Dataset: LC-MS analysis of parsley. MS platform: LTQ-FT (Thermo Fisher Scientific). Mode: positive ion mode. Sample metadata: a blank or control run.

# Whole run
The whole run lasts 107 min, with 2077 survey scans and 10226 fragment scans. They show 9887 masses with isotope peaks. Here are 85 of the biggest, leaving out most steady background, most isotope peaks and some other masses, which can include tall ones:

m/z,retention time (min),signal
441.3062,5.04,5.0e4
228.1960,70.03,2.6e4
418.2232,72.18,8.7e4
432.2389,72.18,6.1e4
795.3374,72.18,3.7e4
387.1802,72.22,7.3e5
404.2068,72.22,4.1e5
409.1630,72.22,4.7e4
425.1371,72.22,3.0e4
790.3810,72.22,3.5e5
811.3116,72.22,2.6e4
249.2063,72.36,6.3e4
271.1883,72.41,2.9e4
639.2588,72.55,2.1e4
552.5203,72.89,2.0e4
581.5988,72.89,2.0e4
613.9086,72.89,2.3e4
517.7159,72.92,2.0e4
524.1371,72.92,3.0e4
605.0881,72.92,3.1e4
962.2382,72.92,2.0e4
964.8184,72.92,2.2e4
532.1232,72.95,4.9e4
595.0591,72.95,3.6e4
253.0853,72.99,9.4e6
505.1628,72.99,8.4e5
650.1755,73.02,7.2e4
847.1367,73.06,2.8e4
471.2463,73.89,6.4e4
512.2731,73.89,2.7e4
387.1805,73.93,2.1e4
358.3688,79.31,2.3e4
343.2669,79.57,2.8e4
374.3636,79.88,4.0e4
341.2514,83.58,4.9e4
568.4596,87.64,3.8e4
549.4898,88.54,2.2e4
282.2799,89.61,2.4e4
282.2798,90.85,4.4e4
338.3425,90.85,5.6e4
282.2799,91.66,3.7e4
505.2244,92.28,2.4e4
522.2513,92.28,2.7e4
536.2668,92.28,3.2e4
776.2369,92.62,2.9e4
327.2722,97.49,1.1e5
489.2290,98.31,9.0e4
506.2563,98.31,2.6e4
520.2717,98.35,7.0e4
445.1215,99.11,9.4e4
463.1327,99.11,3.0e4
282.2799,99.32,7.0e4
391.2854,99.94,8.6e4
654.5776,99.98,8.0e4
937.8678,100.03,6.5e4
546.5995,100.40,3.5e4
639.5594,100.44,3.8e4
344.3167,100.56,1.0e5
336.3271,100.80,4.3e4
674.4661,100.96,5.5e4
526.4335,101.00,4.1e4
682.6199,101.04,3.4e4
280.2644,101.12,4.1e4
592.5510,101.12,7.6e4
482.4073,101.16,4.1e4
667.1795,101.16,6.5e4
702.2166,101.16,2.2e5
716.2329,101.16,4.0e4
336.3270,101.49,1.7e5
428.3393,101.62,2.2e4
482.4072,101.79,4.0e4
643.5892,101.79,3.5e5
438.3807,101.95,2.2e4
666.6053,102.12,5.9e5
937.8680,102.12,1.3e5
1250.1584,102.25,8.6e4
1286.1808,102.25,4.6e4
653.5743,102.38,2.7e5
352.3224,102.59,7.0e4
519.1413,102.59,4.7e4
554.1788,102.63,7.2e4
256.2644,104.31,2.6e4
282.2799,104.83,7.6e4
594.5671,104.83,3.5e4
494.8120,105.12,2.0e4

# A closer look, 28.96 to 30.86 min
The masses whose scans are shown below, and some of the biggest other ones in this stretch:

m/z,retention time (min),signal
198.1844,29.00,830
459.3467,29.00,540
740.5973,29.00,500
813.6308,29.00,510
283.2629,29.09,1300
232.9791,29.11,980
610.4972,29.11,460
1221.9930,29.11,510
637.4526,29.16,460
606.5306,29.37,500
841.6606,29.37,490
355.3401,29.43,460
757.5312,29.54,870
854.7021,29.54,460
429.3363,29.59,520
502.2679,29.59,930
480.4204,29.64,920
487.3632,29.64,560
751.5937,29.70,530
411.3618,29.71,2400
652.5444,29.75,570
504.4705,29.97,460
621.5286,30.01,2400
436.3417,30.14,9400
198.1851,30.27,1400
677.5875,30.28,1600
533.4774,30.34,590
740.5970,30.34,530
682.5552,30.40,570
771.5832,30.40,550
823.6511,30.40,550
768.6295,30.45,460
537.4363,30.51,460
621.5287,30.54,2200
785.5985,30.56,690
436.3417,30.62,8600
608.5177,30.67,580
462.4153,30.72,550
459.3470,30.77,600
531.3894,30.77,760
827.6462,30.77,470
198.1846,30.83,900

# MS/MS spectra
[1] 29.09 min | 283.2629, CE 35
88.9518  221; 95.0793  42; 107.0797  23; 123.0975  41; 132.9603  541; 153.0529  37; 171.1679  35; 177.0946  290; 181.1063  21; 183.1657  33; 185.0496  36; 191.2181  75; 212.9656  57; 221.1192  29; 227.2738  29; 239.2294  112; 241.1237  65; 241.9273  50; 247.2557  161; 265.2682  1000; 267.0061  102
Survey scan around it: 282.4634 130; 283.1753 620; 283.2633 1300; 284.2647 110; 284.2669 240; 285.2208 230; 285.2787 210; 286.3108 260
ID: Best ion formula, uncertain: C18H35O2+. Some main peaks are unassigned, so the spectrum may be mixed.

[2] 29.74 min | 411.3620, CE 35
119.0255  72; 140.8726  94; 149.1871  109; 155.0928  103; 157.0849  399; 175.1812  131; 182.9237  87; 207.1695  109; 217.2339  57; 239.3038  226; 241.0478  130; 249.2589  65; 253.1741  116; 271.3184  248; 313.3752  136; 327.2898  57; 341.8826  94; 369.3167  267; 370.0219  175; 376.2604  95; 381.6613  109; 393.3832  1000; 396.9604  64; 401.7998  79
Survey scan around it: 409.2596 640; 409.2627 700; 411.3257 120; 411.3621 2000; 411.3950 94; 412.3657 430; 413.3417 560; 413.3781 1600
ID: Precursor loses C3H6 to 369.3167. No confident formula. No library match.

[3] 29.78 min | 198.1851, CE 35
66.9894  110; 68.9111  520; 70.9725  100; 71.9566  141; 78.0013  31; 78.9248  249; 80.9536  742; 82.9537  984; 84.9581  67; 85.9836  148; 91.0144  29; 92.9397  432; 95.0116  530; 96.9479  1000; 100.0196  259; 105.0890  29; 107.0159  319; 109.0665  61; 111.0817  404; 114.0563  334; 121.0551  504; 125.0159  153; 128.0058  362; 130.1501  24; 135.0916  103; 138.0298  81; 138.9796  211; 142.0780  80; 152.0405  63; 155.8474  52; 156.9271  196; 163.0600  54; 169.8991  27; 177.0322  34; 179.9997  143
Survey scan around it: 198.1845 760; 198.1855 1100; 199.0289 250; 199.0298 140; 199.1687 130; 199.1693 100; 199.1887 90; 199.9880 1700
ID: Best ion formula, uncertain: C12H24NO+. Some main peaks are unassigned, so the spectrum may be mixed.

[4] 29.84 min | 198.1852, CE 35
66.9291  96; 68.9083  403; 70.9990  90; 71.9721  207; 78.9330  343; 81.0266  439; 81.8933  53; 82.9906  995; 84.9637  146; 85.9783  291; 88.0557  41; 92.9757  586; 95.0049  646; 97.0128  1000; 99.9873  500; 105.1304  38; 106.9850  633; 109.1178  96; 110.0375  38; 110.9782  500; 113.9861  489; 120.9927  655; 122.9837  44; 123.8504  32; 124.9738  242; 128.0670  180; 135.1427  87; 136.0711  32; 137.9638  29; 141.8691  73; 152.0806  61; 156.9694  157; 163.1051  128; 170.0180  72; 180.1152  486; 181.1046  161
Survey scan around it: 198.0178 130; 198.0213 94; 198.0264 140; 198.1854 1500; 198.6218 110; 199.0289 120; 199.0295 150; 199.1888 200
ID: Best ion formula, uncertain: C12H24NO+. Some main peaks are unassigned, so the spectrum may be mixed.

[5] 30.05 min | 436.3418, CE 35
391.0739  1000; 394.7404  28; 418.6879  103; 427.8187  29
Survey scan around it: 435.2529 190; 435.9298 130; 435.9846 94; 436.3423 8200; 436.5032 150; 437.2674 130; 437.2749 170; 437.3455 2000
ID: Best ion formula, uncertain: C26H46NO4+. Some main peaks are unassigned, so the spectrum may be mixed.

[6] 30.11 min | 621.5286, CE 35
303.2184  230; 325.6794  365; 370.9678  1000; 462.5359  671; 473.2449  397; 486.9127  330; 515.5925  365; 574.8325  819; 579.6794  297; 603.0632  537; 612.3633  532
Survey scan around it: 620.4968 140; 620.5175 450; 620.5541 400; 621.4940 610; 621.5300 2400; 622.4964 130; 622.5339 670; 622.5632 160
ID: Likely inorganic or metal-containing ion. Confidence 0.65.

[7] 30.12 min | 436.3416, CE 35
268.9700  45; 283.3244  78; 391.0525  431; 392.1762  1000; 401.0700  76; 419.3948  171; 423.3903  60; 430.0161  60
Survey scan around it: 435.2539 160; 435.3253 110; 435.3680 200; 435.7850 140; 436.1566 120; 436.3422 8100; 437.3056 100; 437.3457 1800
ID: Best ion formula, uncertain: C26H46NO4+. Some main peaks are unassigned, so the spectrum may be mixed.

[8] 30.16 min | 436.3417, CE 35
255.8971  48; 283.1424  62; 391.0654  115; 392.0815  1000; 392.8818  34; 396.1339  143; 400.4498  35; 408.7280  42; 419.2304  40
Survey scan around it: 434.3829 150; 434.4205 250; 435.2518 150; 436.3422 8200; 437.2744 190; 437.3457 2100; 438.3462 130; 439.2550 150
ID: Best ion formula, uncertain: C26H46NO4+. Some main peaks are unassigned, so the spectrum may be mixed.

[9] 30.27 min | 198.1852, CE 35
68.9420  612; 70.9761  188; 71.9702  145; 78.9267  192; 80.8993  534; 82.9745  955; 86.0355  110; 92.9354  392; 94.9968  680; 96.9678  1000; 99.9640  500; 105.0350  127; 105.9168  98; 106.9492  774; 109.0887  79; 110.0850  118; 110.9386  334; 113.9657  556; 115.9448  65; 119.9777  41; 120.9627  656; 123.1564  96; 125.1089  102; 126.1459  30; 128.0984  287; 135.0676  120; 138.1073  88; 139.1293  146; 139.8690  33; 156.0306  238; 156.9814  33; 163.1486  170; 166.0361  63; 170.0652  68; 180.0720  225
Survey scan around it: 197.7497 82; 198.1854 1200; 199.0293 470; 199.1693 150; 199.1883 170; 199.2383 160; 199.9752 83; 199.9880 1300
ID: Best ion formula, uncertain: C12H24NO+. Some main peaks are unassigned, so the spectrum may be mixed.

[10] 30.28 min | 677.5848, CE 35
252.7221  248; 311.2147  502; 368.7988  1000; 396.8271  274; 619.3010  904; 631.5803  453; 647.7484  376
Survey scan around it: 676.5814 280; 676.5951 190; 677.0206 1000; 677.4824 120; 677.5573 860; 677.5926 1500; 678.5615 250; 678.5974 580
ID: Likely inorganic or metal-containing ion. Confidence 0.65.

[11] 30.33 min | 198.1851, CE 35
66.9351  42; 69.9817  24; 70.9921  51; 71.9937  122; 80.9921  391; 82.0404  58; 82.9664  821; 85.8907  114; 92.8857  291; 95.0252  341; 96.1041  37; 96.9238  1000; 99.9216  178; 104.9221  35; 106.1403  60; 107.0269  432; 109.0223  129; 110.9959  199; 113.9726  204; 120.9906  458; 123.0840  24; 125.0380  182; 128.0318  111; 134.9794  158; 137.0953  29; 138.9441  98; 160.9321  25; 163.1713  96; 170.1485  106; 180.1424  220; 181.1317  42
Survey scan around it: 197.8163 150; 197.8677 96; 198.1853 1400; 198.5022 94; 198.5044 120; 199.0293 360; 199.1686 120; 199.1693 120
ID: Best ion formula, uncertain: C12H24NO+. Some main peaks are unassigned, so the spectrum may be mixed.

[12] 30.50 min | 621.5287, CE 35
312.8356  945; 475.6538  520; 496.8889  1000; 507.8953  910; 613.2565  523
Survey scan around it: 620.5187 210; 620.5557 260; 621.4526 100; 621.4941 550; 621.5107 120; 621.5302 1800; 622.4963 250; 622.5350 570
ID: Likely inorganic or metal-containing ion. Confidence 0.65.

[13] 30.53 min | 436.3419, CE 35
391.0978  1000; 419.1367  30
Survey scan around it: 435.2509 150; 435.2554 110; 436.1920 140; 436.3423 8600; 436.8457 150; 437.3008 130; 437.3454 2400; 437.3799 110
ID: Best ion formula, uncertain: C26H46NO4+. Some main peaks are unassigned, so the spectrum may be mixed.

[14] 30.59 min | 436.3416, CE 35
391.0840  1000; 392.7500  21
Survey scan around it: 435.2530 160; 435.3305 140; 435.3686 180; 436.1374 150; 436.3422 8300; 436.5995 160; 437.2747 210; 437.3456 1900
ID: Best ion formula, uncertain: C26H46NO4+. Some main peaks are unassigned, so the spectrum may be mixed.

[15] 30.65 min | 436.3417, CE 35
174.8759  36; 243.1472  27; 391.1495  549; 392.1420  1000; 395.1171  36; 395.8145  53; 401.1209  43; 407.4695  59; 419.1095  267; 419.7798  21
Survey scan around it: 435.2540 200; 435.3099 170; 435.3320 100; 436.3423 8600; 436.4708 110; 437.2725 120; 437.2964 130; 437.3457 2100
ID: Best ion formula, uncertain: C26H46NO4+. Some main peaks are unassigned, so the spectrum may be mixed.

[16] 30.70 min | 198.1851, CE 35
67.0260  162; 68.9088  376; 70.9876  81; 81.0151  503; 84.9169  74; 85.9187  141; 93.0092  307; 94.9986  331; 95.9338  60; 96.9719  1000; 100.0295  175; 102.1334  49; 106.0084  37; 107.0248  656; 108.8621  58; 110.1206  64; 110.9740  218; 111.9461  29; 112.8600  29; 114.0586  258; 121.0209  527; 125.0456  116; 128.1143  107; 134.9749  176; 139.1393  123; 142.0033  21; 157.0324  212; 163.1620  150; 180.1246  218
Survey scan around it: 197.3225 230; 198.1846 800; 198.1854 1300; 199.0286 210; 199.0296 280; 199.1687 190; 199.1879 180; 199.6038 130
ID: Best ion formula, uncertain: C12H24NO+. Some main peaks are unassigned, so the spectrum may be mixed.

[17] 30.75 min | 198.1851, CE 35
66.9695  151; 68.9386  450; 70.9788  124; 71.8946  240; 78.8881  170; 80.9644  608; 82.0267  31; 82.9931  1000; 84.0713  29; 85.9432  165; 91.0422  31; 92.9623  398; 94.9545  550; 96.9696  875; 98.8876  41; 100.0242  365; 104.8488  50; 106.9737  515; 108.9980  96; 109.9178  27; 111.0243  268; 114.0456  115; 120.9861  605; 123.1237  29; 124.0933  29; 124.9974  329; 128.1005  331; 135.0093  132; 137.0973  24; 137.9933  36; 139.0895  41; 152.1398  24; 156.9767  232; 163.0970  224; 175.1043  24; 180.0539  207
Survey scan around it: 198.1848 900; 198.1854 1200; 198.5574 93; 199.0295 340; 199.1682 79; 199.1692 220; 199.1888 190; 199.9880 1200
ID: Best ion formula, uncertain: C12H24NO+. Some main peaks are unassigned, so the spectrum may be mixed.

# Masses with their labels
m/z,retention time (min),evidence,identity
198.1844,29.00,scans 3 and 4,tentatively C12H24NO+ (the spectrum may be mixed)
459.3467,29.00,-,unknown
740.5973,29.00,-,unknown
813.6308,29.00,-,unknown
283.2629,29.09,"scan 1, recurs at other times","tentatively C18H35O2+ (the spectrum may be mixed) (perhaps background, or a peak's tail)"
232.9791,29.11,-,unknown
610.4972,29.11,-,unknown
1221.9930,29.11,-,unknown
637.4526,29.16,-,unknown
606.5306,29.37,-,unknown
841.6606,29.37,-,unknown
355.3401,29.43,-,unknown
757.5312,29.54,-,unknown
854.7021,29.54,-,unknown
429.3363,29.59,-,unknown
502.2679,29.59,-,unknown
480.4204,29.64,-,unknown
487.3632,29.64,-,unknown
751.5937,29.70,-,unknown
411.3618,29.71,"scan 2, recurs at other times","unknown (perhaps background, or a peak's tail)"
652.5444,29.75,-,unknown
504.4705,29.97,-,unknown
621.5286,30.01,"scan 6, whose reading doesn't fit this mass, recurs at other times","unknown (perhaps background, or a peak's tail)"
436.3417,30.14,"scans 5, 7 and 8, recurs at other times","tentatively C26H46NO4+ (the spectrum may be mixed) (perhaps background, or a peak's tail)"
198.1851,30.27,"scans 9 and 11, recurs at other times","tentatively C12H24NO+ (the spectrum may be mixed) (perhaps background, or a peak's tail)"
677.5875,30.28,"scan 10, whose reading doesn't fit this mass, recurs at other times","unknown (perhaps background, or a peak's tail)"
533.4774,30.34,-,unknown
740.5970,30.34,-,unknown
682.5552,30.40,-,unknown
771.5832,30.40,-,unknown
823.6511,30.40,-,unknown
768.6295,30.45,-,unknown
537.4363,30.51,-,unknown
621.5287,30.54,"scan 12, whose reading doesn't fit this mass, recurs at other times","unknown (perhaps background, or a peak's tail)"
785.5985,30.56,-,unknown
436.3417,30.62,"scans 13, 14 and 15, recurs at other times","tentatively C26H46NO4+ (the spectrum may be mixed) (perhaps background, or a peak's tail)"
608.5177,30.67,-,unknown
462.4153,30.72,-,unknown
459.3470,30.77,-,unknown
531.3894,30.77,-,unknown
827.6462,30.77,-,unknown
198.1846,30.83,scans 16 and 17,tentatively C12H24NO+ (the spectrum may be mixed)